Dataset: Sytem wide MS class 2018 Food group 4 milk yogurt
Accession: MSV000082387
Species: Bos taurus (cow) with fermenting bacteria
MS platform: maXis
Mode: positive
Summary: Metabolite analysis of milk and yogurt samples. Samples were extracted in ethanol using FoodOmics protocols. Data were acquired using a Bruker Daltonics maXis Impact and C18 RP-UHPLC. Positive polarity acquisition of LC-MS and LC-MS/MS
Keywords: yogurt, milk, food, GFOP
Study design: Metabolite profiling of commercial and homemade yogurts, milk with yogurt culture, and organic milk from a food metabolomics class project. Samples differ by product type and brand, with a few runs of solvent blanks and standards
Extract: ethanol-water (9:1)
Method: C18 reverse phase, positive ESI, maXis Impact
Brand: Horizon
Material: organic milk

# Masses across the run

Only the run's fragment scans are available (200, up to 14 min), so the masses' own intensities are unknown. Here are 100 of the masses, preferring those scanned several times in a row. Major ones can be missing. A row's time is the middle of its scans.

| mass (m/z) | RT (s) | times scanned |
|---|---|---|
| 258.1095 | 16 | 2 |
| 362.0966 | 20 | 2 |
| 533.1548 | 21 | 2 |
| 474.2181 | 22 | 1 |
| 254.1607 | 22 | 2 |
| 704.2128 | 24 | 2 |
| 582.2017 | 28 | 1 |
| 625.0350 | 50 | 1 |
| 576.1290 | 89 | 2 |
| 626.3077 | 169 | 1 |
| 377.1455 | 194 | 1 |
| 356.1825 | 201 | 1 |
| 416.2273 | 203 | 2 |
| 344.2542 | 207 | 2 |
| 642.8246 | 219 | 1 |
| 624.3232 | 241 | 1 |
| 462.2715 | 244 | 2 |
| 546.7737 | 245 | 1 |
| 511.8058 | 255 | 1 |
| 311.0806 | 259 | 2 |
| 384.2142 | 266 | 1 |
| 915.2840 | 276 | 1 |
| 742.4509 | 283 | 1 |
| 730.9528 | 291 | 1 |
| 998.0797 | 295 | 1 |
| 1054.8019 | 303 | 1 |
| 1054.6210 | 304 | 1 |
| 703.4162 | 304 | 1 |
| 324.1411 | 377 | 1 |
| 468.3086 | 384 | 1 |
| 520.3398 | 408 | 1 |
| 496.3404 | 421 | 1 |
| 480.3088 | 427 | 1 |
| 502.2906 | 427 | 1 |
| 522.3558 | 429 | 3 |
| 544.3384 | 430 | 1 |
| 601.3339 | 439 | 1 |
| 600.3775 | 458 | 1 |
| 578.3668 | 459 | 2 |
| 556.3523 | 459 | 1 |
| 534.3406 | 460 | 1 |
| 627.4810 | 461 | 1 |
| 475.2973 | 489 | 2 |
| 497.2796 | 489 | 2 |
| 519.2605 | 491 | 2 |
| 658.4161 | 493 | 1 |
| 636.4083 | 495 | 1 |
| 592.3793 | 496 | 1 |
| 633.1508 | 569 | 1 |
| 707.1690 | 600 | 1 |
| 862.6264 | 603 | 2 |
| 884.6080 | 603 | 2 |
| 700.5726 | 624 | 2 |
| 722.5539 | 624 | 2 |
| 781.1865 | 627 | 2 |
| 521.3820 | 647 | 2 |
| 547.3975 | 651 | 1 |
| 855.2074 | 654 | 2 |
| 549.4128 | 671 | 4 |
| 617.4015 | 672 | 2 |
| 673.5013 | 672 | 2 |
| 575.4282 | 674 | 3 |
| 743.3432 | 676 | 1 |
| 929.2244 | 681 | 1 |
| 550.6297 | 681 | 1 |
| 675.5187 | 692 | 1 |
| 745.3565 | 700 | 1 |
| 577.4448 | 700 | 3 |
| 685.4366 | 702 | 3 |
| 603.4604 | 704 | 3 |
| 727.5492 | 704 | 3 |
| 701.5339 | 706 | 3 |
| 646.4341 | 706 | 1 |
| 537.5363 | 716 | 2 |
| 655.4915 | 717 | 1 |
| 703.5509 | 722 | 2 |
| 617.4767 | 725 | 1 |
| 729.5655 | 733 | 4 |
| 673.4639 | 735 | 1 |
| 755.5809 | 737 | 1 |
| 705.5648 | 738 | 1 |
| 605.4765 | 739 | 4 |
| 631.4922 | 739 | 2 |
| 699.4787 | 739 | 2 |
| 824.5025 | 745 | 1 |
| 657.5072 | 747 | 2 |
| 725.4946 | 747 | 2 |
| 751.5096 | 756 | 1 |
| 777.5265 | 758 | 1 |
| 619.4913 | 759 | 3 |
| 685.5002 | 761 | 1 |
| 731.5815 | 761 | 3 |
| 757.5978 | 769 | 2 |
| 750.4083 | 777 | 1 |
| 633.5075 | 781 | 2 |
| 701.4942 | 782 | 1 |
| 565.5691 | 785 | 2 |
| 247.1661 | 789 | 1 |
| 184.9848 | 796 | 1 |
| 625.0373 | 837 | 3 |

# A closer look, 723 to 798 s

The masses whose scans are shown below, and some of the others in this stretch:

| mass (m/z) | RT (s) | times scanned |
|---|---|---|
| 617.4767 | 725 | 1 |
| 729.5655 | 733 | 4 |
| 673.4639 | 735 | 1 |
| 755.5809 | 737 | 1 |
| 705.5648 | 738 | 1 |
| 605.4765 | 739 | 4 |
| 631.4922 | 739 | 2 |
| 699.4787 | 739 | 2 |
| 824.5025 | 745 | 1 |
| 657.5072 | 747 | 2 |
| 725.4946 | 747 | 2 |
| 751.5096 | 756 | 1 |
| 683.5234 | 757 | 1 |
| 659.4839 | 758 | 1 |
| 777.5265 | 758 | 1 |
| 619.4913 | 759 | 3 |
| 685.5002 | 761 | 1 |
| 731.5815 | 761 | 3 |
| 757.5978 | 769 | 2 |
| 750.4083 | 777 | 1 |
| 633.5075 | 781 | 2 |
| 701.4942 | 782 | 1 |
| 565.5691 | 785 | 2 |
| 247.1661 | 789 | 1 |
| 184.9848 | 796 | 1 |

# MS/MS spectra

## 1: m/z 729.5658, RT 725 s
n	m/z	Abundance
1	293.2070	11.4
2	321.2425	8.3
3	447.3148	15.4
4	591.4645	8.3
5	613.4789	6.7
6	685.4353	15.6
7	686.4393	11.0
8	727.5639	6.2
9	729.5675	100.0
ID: Tentative composition C43H78NaO7+. This scan alone may not settle the call.

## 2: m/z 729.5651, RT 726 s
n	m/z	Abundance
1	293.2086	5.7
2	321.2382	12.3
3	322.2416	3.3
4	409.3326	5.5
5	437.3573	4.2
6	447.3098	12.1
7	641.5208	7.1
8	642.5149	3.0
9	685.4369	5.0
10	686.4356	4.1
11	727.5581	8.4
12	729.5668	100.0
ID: Tentative composition C43H78NaO7+.
Peaks: 729.5668: C43H78NaO7+ precursor | 437.3573: C25H50NaO4+ | 409.3326: C25H45O4+ | 321.2382: C18H34NaO3+ | 293.2086: C16H30NaO3+

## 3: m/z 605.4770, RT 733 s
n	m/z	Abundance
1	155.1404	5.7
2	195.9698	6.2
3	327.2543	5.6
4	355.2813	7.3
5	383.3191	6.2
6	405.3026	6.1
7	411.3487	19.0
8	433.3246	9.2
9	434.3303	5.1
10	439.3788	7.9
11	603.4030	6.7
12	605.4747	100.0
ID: Ion formula C35H66NaO6+; adduct and structure open. This scan alone may not settle the call.

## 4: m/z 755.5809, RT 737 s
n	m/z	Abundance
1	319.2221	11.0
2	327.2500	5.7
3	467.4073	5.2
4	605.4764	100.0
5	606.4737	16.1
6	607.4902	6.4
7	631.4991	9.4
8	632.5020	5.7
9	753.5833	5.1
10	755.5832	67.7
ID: Tentative composition C45H80NaO7+.
Peaks: 755.5832: C45H80NaO7+ precursor | 327.2500: C17H36NaO4+

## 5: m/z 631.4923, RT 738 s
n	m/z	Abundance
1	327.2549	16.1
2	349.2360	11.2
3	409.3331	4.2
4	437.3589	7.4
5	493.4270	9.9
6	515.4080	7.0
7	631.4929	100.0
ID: Ion formula C37H68NaO6+; adduct and structure open. (p = 0.96). Class: Glycerolipids.
Peaks: 631.4929: C37H68NaO6+ precursor | 515.4080: C31H56NaO4+ | 493.4270: C31H57O4+ | 437.3589: C25H50NaO4+

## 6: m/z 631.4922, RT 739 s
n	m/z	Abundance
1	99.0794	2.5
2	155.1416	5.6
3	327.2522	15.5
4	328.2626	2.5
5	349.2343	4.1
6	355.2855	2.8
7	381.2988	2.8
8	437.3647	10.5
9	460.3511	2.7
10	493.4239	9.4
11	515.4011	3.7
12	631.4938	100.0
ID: Tentative composition C37H68NaO6+.
Peaks: 631.4938: C37H68NaO6+ precursor | 355.2855: C21H39O4+ | 349.2343: C19H34NaO4+ | 327.2522: C19H35O4+ | 99.0794: C6H11O+

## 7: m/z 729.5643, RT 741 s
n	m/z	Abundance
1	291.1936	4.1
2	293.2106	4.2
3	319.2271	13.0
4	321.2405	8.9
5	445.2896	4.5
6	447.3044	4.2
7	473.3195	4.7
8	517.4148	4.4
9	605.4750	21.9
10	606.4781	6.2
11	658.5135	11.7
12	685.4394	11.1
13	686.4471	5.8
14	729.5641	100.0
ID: Formula candidates: C40H77N2O9+ 0.08.

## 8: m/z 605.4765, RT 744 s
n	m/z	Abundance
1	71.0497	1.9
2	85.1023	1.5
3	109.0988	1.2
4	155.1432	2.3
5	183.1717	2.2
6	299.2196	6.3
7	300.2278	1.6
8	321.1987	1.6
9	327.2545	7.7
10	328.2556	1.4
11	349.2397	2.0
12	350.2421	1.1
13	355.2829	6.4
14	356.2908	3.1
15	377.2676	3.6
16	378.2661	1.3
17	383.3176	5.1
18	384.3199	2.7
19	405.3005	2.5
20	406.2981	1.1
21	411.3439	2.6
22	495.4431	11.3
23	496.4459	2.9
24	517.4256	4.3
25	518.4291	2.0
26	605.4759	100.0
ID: Ion formula C35H66NaO6+; adduct and structure open. (p = 0.98). Class: Glycerolipids.
Peaks: 605.4759: C35H66NaO6+ precursor | 517.4256: C33H57O4+ | 411.3439: C23H48NaO4+ | 377.2676: C21H38NaO4+ | 327.2545: C19H35O4+ | 299.2196: C15H32NaO4+ | 155.1432: C10H19O+ | 71.0497: C4H7O+

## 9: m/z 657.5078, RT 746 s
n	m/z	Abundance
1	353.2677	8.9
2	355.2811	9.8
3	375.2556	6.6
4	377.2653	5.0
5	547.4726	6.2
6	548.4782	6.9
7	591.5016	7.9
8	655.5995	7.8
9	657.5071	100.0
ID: C39H70NaO6+; most likely C39H70O6 as [M+Na]+. No structure assigned. (p = 0.87). Class: Glycerolipids.
Peaks: 657.5071: C39H70NaO6+ precursor | 547.4726: C35H63O4+ | 377.2653: C21H38NaO4+ | 355.2811: C19H40NaO4+

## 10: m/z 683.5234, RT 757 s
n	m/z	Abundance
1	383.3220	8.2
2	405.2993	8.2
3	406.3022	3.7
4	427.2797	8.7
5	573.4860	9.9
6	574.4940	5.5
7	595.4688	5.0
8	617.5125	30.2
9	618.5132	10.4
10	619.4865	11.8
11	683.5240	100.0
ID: Tentative composition C41H72NaO6+.
Peaks: 683.5240: C41H72NaO6+ precursor | 427.2797: C25H40NaO4+

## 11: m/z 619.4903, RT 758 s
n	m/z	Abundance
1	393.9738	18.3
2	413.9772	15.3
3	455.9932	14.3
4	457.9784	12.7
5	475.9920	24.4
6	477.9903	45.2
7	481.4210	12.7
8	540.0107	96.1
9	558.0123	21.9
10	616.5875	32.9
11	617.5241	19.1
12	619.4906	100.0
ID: Ion formula C36H68NaO6+; adduct and structure open. This scan alone may not settle the call. Much of the strong signal is not assigned to this ion.

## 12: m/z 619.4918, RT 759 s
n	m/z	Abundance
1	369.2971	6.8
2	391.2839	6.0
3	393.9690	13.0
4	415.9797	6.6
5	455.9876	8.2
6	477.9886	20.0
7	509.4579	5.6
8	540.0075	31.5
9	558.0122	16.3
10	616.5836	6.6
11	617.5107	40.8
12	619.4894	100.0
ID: Ion formula C36H68NaO6+; adduct and structure open. Much of the strong signal is not assigned to this ion.

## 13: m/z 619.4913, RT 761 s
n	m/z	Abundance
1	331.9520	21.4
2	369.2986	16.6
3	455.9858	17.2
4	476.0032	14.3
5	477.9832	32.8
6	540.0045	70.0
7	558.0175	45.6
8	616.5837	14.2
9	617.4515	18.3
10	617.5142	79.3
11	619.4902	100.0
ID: Ion formula C36H68NaO6+; adduct and structure open. This scan alone may not settle the call. Much of the strong signal is not assigned to this ion.

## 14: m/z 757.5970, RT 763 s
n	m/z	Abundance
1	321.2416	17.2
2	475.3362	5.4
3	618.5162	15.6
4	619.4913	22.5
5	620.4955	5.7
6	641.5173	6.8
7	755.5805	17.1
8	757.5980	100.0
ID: Tentative composition C45H82NaO7+.
Peaks: 757.5980: C45H82NaO7+ precursor | 321.2416: C20H33O3+

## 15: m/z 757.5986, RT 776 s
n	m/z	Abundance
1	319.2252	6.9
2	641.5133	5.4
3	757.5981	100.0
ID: Tentative composition C45H82NaO7+.
Peaks: 757.5981: C45H82NaO7+ precursor | 641.5133: C39H70NaO5+

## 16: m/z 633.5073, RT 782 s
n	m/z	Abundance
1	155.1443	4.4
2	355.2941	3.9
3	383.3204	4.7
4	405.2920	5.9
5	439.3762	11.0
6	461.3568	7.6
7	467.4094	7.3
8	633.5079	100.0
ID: Ion formula C37H70NaO6+; adduct and structure open. This scan alone may not settle the call.

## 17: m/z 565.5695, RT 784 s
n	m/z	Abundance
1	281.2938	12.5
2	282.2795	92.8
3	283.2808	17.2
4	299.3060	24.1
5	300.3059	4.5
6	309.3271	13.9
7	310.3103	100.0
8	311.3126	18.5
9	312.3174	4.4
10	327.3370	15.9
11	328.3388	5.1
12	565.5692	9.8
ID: Likely N-[2-(hexadecanoylamino)ethyl]octadecanamide, CCCCCCCCCCCCCCCCCC(=O)NCCNC(=O)CCCCCCCCCCCCCCC or a close isomer (C36H72N2O2, [M+H]+). (p = 0.73). Class: Fatty Acyls.
Peaks: 565.5692: C36H73N2O2+ precursor | 327.3370: C20H43N2O+ | 310.3103: C20H40NO+ | 309.3271: C20H41N2+ | 299.3060: C18H39N2O+ | 282.2795: C18H36NO+ | 281.2938: C18H37N2+

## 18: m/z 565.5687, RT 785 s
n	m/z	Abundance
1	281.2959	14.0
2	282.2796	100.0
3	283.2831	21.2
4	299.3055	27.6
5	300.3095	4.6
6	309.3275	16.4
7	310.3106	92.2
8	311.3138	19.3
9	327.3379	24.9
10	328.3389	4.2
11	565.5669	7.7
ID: Likely N-[2-(hexadecanoylamino)ethyl]octadecanamide, CCCCCCCCCCCCCCCCCC(=O)NCCNC(=O)CCCCCCCCCCCCCCC or a close isomer (C36H72N2O2, [M+H]+). (p = 0.73). Class: Fatty Acyls.
Peaks: 565.5669: C36H73N2O2+ precursor | 327.3379: C20H43N2O+ | 310.3106: C20H40NO+ | 309.3275: C20H41N2+ | 299.3055: C18H39N2O+ | 282.2796: C18H36NO+ | 281.2959: C18H37N2+

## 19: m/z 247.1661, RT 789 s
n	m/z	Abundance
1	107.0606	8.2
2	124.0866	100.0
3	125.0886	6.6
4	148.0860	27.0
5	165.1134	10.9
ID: Tentative composition C12H19N6+. (p = 0.74).
Peaks: 165.1134: C8H13N4+ | 148.0860: C8H10N3+ | 124.0866: C6H10N3+ | 107.0606: C6H7N2+

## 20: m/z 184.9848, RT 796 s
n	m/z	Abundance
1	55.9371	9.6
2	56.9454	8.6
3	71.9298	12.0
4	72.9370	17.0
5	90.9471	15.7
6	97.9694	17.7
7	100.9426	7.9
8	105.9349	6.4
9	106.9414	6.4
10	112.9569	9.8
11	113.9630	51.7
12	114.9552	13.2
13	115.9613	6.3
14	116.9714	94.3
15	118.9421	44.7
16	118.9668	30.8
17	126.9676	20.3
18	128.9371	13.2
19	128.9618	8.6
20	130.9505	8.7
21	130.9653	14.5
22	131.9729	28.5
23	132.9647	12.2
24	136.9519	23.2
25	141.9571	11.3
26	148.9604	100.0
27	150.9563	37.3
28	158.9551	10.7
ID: Reads as inorganic or metal-containing ion. (p = 0.80)

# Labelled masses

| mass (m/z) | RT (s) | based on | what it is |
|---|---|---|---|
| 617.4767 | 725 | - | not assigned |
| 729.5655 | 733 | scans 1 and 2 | tentatively C43H78NaO7+ |
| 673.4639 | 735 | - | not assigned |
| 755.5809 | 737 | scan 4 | tentatively C45H80NaO7+ |
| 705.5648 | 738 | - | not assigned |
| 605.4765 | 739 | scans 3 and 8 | probably C35H66NaO6+ |
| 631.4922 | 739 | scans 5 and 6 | C37H68NaO6+ |
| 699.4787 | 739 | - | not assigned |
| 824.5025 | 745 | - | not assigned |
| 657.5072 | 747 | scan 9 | probably C39H70O6 [M+Na]+ |
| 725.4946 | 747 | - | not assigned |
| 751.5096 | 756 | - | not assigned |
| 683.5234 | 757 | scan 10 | tentatively C41H72NaO6+ |
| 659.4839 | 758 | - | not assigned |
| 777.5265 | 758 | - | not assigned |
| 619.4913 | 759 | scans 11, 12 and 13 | probably C36H68NaO6+ (the spectrum may be mixed) |
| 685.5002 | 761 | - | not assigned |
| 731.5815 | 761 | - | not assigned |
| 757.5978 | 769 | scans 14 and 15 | tentatively C45H82NaO7+ |
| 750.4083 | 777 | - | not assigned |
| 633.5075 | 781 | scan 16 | probably C37H70NaO6+ |
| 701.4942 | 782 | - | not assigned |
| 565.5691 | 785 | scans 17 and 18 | likely N-[2-(hexadecanoylamino)ethyl]octadecanamide or an isomer, C36H72N2O2 [M+H]+, usually a lab contaminant |
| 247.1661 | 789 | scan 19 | tentatively C12H19N6+ |
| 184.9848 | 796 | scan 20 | probably an inorganic or metal-containing ion |